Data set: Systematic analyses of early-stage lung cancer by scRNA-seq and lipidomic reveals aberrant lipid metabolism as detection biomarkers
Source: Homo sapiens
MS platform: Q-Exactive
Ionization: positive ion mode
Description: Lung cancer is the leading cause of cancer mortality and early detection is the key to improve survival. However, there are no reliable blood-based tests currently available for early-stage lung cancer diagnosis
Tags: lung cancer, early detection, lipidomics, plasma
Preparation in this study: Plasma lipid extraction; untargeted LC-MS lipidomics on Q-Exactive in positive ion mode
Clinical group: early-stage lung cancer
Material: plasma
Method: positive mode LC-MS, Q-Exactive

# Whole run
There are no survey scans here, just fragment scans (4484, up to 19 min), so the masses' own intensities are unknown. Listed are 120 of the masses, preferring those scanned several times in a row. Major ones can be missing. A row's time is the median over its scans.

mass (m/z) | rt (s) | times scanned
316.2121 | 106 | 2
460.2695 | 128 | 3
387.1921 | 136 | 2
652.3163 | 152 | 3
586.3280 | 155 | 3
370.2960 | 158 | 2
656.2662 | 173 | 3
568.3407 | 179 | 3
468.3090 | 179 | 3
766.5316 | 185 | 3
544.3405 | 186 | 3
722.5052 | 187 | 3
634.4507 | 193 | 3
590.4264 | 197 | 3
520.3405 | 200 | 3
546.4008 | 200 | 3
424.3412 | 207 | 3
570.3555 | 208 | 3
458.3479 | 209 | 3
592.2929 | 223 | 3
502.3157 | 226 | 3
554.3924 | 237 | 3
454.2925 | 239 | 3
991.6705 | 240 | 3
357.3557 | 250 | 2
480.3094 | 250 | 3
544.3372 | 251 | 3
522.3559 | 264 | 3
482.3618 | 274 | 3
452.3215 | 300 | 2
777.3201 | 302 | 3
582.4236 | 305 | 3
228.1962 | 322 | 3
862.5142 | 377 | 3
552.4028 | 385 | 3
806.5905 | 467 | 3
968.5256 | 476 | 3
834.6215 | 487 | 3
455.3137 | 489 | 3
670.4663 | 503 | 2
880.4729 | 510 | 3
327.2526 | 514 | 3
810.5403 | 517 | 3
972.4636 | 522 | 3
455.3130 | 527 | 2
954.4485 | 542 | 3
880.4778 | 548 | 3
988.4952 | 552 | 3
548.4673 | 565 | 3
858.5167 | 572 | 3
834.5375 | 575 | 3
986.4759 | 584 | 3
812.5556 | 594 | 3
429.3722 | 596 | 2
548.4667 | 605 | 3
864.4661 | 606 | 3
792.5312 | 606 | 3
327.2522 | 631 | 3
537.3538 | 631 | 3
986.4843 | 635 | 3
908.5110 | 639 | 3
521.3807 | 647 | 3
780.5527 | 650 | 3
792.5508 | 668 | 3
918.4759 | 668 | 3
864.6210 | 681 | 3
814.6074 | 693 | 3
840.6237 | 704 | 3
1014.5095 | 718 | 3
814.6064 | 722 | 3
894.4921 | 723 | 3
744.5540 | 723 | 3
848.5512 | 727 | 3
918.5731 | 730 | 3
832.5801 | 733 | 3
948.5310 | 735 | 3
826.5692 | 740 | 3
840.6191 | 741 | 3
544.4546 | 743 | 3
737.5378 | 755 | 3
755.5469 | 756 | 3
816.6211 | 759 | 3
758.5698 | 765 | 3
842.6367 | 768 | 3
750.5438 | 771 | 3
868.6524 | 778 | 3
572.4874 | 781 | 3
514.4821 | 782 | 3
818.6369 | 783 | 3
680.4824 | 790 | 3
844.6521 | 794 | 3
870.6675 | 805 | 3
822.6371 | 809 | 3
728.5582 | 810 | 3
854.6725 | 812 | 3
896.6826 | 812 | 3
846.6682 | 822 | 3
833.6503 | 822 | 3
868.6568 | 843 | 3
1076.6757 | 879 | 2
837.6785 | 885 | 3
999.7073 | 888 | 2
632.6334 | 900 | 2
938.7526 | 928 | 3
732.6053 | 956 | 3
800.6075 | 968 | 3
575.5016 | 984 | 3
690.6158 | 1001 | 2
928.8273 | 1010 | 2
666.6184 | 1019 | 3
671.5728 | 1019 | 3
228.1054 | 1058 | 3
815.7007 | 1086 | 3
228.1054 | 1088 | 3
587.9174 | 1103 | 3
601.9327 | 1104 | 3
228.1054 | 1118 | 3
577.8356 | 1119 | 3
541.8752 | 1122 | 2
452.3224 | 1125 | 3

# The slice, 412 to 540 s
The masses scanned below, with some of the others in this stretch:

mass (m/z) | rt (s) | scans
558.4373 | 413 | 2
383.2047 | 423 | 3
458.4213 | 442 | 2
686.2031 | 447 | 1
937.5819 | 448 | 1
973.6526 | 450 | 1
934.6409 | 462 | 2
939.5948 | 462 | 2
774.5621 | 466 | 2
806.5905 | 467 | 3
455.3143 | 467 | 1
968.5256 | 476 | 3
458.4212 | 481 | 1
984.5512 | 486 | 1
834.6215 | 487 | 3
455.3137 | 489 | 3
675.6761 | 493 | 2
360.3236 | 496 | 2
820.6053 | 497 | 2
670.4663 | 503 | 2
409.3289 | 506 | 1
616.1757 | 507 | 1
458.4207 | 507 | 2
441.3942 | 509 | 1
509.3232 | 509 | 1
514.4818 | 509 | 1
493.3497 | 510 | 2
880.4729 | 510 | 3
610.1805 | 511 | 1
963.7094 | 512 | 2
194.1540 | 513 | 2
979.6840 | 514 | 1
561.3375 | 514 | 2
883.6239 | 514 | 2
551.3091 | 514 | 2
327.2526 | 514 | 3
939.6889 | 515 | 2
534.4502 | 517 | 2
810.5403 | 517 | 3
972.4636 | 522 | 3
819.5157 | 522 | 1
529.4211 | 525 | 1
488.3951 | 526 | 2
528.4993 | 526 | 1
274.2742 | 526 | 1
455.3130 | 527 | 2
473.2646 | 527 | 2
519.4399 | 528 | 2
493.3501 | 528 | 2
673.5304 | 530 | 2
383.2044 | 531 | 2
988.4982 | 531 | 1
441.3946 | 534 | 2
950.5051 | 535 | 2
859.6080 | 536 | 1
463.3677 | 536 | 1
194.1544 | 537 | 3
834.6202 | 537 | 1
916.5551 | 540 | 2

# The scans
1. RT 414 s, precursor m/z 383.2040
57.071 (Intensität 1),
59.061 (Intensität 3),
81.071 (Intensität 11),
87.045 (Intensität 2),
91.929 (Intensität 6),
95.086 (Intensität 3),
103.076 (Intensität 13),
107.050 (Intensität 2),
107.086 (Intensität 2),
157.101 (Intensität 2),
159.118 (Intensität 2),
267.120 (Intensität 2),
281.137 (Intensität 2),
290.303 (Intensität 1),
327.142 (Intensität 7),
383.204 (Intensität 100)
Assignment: [M+Na]+ of C18H32O7; best candidate, uncertain: Tributyl citrate, CCCCOC(=O)CC(O)(CC(=O)OCCCC)C(=O)OCCCC. A better scan would help confirm this. Confidence 0.70.
Chance of each structure for C18H32O7 [M+Na]+:
70% Tributyl citrate, CCCCOC(=O)CC(O)(CC(=O)OCCCC)C(=O)OCCCC
30% other
Fragment ions:
383.204: C18H32NaO7+ precursor
327.142: C14H24NaO7+ (loss of C4H8)
281.137: C13H22NaO5+
267.120: C12H20NaO5+
159.118: C12H15+
157.101: C12H13+
107.086: C8H11+
107.050: C7H7O+
103.076: C5H11O2+
95.086: C7H11+
87.045: C4H7O2+
81.071: C6H9+
57.071: C4H9+

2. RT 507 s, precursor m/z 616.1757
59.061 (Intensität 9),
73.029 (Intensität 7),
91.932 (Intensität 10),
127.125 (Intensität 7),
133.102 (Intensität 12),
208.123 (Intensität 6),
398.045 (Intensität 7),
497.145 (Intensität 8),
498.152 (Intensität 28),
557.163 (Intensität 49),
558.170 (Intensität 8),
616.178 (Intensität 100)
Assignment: Fragments with one fitting formula: 133.102 C10H13+, 127.125 C7H15N2+, 73.029 C3H5O2+, 59.061 C2H7N2+. No confident formula. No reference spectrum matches.

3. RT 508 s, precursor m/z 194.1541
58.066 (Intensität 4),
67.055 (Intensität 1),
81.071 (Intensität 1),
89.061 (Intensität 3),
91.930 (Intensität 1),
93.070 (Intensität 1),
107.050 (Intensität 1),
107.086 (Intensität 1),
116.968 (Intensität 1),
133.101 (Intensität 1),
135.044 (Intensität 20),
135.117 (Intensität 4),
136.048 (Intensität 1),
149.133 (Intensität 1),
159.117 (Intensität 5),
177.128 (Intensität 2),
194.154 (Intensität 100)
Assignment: C12H20NO+; most likely C12H19NO as [M+H]+. No structure assigned.

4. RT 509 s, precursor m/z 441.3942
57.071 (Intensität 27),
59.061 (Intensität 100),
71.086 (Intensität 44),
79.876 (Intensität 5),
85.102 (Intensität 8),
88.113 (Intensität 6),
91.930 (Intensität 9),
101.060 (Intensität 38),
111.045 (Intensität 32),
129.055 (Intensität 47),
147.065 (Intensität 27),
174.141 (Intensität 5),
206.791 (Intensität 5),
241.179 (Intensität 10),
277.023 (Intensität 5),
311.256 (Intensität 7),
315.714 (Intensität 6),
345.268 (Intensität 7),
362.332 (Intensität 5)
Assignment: C27H53O4+; most likely C27H52O4 as [M+H]+. No structure assigned. Confidence 0.89. Class: Fatty Acyls.
Chance of each structure for C27H52O4 [M+H]+:
14% CCCCCCCCCCCCCOC(=O)CCCCC(=O)OCCCCCCCC (in silico)
86% other
Fragment ions:
241.179: C14H25O3+
147.065: C6H11O4+
129.055: C6H9O3+
111.045: C6H7O2+
101.060: C5H9O2+
85.102: C6H13+
71.086: C5H11+
57.071: C4H9+

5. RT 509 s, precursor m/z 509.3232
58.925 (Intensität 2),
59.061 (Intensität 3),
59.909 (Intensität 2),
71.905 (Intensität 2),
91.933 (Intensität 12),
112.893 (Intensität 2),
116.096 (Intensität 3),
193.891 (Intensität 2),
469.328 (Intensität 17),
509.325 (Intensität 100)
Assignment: Composition C27H50KO6+; not identified further. Another ion of the same compound would help confirm this.

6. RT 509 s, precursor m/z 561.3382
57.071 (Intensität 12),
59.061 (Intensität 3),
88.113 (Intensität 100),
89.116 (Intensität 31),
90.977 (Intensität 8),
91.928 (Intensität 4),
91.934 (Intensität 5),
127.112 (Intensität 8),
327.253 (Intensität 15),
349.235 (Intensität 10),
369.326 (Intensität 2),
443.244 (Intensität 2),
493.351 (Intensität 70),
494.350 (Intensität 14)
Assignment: Fragments with one fitting formula: 88.113 C5H14N+, 57.071 C4H9+. No confident formula. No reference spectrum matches.

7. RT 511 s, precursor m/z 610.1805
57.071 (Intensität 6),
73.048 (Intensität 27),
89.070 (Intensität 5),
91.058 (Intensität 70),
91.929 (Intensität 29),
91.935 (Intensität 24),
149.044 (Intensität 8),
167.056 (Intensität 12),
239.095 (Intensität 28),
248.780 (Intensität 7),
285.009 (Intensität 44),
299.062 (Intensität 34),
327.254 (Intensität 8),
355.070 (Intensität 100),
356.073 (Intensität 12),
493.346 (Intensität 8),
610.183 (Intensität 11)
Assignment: Likely siloxane background ion. Confidence 0.95.

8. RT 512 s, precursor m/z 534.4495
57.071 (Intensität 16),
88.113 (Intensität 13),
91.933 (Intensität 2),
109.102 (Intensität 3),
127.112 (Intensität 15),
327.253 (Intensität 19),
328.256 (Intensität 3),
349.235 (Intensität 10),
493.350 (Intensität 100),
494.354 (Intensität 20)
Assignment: Fragments with one fitting formula: 88.113 C5H14N+, 57.071 C4H9+. No confident formula. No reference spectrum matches.

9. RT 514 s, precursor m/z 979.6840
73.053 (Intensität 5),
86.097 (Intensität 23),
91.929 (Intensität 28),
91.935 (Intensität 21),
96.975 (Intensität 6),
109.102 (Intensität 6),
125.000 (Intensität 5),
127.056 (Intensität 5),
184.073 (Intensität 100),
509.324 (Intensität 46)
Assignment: Fragments with one fitting formula: 127.056 C10H7+, 109.102 C8H13+, 86.097 C5H12N+. No confident formula. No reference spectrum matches.

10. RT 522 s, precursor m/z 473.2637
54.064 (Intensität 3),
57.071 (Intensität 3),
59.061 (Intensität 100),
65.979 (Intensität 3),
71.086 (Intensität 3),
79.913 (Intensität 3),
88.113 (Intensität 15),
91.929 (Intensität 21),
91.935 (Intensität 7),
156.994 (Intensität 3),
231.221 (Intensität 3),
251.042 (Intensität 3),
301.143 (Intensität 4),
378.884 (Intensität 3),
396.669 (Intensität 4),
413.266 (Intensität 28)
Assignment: Fragments with one fitting formula: 88.113 C5H14N+, 59.061 C2H7N2+. Candidate ion formulas, none certain: C26H37N2O6+ 0.08. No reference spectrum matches.

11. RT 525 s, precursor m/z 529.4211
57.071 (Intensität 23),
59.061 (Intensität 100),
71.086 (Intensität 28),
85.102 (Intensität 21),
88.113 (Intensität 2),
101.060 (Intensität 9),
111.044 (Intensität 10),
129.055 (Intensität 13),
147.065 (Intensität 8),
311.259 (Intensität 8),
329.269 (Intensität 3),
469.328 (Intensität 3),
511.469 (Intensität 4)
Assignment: Composition C29H57N2O6+; not identified further. Another ion of the same compound would help confirm this. Confidence 0.94.
Fragment ions:
311.259: C19H35O3+
147.065: C6H11O4+
129.055: C6H9O3+
111.044: C6H7O2+
101.060: C5H9O2+
85.102: C6H13+
71.086: C5H11+
59.061: C2H7N2+
57.071: C4H9+

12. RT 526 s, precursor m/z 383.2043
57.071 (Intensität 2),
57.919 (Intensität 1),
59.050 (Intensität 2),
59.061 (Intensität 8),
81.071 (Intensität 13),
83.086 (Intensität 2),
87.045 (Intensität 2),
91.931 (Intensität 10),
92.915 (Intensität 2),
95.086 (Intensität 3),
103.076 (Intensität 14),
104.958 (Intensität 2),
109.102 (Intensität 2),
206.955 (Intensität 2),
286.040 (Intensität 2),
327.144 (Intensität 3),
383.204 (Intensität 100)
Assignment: [M+Na]+ of C18H32O7, probably Tributyl citrate, CCCCOC(=O)CC(O)(CC(=O)OCCCC)C(=O)OCCCC. Confidence 0.77. Class: Carboxylic acids and derivatives. Another ion of the same compound would help confirm this.
Fragment ions:
383.204: C18H32NaO7+ precursor
327.144: C14H24NaO7+ (loss of C4H8)
109.102: C8H13+
103.076: C5H11O2+ (*C(=O)OCCCC)
95.086: C7H11+
87.045: C4H7O2+
83.086: C6H11+
81.071: C6H9+
59.050: C3H7O+
57.071: C4H9+ (*CCCC)

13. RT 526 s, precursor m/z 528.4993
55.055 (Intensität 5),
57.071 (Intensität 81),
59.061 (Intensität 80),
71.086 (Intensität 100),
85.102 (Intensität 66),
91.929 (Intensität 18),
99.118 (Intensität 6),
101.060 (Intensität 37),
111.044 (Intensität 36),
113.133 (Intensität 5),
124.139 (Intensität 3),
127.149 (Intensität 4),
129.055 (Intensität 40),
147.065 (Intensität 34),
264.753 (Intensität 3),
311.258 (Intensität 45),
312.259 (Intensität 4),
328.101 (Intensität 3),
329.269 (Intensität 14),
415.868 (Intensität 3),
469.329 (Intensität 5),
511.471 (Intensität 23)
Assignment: C32H66NO4+; most likely C32H62O4 as [M+NH4]+. No structure assigned. Confidence 0.89. Class: Fatty Acyls.
Chance of each structure for C32H62O4 [M+NH4]+:
16% bis(11-methyldodecyl) hexanedioate, CC(C)CCCCCCCCCCOC(=O)CCCCC(=O)OCCCCCCCCCCC(C)C
12% ditridecyl hexanedioate, CCCCCCCCCCCCCOC(=O)CCCCC(=O)OCCCCCCCCCCCCC
72% other
Fragment ions:
511.471: C32H63O4+ (loss of NH3)
329.269: C19H37O4+
147.065: C6H11O4+
129.055: C6H9O3+
127.149: C9H19+
113.133: C8H17+
111.044: C6H7O2+
101.060: C5H9O2+
99.118: C7H15+
85.102: C6H13+
71.086: C5H11+
57.071: C4H9+
55.055: C4H7+

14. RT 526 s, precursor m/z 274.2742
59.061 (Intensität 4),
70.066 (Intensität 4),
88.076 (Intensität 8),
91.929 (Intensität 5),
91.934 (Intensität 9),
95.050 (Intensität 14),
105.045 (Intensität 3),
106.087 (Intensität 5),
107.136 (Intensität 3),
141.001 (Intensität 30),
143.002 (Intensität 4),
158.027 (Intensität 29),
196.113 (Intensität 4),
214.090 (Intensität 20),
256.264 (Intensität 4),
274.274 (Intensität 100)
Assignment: Composition C16H36NO2+; not identified further.

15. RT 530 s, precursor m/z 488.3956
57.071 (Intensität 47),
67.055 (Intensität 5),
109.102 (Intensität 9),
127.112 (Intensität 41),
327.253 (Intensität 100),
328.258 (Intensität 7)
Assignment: Tentative composition C27H54NO6+.
Fragment ions:
327.253: C19H35O4+
127.112: C8H15O+
109.102: C8H13+
67.055: C5H7+
57.071: C4H9+

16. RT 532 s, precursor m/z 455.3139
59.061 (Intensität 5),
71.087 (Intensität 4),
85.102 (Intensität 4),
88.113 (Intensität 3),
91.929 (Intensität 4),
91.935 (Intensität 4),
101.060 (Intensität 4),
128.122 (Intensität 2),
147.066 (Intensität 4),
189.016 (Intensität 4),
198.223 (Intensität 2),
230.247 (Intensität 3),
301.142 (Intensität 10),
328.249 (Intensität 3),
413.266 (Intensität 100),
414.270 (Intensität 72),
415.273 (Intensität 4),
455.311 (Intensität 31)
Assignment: Tentative composition C27H44NaO4+. Confidence 0.58.
Chance of each structure for C27H44O4 [M+Na]+:
29% 1-O-hexadecyl 2-O-propan-2-yl benzene-1,2-dicarboxylate, CCCCCCCCCCCCCCCCOC(=O)c1ccccc1C(=O)OC(C)C
71% other
Fragment ions:
455.311: C27H44NaO4+ precursor
413.266: C24H38NaO4+ (loss of C3H6)
301.142: C16H22NaO4+
85.102: C6H13+
71.087: C5H11+

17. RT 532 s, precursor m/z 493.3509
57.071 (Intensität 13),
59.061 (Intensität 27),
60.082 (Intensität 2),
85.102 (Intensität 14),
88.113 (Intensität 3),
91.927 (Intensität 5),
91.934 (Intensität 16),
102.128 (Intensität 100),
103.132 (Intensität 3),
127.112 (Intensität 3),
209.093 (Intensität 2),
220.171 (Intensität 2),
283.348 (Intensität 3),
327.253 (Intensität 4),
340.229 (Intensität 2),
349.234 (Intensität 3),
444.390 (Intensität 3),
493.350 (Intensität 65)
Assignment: Composition C27H50NaO6+; not identified further. Much of the strong signal is not assigned to this ion.

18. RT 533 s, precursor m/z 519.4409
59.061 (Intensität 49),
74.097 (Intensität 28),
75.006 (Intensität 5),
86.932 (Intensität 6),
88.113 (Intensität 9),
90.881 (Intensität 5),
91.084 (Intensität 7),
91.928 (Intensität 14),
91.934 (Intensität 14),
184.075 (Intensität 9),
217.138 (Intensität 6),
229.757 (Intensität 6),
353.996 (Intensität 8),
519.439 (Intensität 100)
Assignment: Composition C31H60NaO4+; not identified further. Another ion of the same compound would help confirm this. Much of the strong signal is not assigned to this ion.

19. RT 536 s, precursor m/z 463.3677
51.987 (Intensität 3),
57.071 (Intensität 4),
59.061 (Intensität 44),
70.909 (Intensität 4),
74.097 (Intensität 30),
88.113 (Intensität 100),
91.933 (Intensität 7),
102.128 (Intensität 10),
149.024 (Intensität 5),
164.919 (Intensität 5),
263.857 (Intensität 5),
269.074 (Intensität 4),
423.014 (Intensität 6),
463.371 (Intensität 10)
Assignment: Candidate ion formulas, none certain: C31H47N2O+ 0.61. If right, neutral C31H46N2O, [M+H]+. Under C31H47N2O+: assigned ions: 102.128 C6H16N+, 88.113 C5H14N+, 74.097 C4H12N+, 59.061 C2H7N2+, 57.071 C4H9+. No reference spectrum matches.

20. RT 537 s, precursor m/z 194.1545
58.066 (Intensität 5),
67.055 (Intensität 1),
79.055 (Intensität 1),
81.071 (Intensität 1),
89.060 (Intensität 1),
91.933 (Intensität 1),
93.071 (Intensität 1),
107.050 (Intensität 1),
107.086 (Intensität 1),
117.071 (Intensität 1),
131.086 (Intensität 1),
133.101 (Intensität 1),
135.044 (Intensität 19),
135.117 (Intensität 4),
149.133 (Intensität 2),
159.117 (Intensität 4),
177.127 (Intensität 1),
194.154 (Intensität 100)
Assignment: C12H20NO+; most likely C12H19NO as [M+H]+. No structure assigned.

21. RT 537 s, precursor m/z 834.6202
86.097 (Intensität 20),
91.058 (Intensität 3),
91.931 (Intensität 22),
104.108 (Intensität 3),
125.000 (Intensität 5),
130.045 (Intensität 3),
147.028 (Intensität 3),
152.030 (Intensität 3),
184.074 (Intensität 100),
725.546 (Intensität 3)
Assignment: Tentative composition C45H89NO10P+. Confidence 0.88. Class: Glycerophospholipids.
Fragment ions:
184.074: C5H15NO4P+
125.000: C2H6O4P+
86.097: C5H12N+

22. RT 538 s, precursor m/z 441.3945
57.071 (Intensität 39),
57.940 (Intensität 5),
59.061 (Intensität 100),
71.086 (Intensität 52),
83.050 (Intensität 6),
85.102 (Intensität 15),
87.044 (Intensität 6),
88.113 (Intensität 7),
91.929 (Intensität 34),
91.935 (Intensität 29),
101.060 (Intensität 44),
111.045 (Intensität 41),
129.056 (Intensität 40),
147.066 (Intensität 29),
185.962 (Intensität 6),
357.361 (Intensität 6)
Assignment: C27H53O4+; most likely C27H52O4 as [M+H]+. No structure assigned. Confidence 0.89. Class: Fatty Acyls.
Chance of each structure for C27H52O4 [M+H]+:
14% CCCCCCCCCCCCCOC(=O)CCCCC(=O)OCCCCCCCC (in silico)
86% other
Fragment ions:
147.066: C6H11O4+
129.056: C6H9O3+
111.045: C6H7O2+
101.060: C5H9O2+
87.044: C4H7O2+
85.102: C6H13+
83.050: C5H7O+
71.086: C5H11+
57.071: C4H9+

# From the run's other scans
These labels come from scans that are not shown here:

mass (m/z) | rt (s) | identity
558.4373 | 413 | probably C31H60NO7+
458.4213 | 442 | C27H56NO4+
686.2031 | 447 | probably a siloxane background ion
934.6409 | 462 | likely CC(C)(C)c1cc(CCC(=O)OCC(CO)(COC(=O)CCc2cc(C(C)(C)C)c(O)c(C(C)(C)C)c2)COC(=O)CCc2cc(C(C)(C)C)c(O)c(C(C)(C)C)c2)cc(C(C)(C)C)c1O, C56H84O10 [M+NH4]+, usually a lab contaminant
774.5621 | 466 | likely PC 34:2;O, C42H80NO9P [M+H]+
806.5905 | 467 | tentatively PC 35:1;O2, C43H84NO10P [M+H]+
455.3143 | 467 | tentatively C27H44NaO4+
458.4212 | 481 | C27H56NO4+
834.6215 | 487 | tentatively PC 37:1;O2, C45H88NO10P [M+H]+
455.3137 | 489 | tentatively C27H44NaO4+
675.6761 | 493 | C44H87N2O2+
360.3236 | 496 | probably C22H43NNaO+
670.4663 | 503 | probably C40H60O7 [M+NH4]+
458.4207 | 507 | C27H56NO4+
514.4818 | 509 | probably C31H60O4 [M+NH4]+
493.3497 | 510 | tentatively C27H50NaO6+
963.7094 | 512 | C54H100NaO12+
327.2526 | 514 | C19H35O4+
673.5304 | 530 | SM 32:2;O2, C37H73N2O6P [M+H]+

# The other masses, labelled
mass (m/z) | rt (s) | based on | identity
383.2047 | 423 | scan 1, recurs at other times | tentatively Tributyl citrate, C18H32O7 [M+Na]+, usually a lab contaminant (perhaps background, or a peak's tail)
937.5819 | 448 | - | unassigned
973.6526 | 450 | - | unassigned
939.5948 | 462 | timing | probably [M+Na]+ of the molecule that gives 934.6409 (C56H84O10), usually a lab contaminant
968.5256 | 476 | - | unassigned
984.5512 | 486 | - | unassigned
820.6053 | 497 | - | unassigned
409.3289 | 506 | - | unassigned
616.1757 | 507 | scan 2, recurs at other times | unassigned (perhaps background, or a peak's tail)
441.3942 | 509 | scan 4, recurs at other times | probably C27H52O4 [M+H]+ (perhaps background, or a peak's tail)
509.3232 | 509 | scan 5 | probably C27H50KO6+
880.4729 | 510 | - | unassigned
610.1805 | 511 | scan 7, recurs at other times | probably a siloxane background ion (perhaps background, or a peak's tail)
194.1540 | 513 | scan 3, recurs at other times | probably C12H19NO [M+H]+ (perhaps background, or a peak's tail)
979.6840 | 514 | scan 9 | unassigned
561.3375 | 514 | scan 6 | unassigned
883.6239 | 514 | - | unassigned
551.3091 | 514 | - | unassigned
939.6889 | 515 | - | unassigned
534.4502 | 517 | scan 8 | unassigned
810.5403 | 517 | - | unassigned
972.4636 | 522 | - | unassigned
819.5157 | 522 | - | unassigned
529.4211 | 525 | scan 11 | probably C29H57N2O6+
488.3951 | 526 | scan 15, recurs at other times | tentatively C27H54NO6+ (perhaps background, or a peak's tail)
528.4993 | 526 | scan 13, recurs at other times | probably C32H62O4 [M+NH4]+ (perhaps background, or a peak's tail)
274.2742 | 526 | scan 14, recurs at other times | probably C16H36NO2+ (perhaps background, or a peak's tail)
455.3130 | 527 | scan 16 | tentatively C27H44NaO4+
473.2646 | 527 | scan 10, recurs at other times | unassigned (perhaps background, or a peak's tail)
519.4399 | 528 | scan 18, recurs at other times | probably C31H60NaO4+ (the spectrum may be mixed) (perhaps background, or a peak's tail)
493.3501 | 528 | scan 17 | probably C27H50NaO6+ (the spectrum may be mixed)
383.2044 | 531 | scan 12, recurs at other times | likely Tributyl citrate, C18H32O7 [M+Na]+, usually a lab contaminant (perhaps background, or a peak's tail)
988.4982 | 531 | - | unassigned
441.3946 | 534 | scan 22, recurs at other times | probably C27H52O4 [M+H]+ (perhaps background, or a peak's tail)
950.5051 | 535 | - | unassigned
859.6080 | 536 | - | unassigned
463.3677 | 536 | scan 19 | unassigned
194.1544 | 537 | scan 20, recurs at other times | probably C12H19NO [M+H]+ (perhaps background, or a peak's tail)
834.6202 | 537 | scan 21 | tentatively C45H89NO10P+
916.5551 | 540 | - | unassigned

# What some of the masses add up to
- At 462 s, 2 masses probably come from one molecule, likely CC(C)(C)c1cc(CCC(=O)OCC(CO)(COC(=O)CCc2cc(C(C)(C)C)c(O)c(C(C)(C)C)c2)COC(=O)CCc2cc(C(C)(C)C)c(O)c(C(C)(C)C)c2)cc(C(C)(C)C)c1O (C56H84O10), usually a lab contaminant: 934.6409 [M+NH4]+ and 939.5948 [M+Na]+.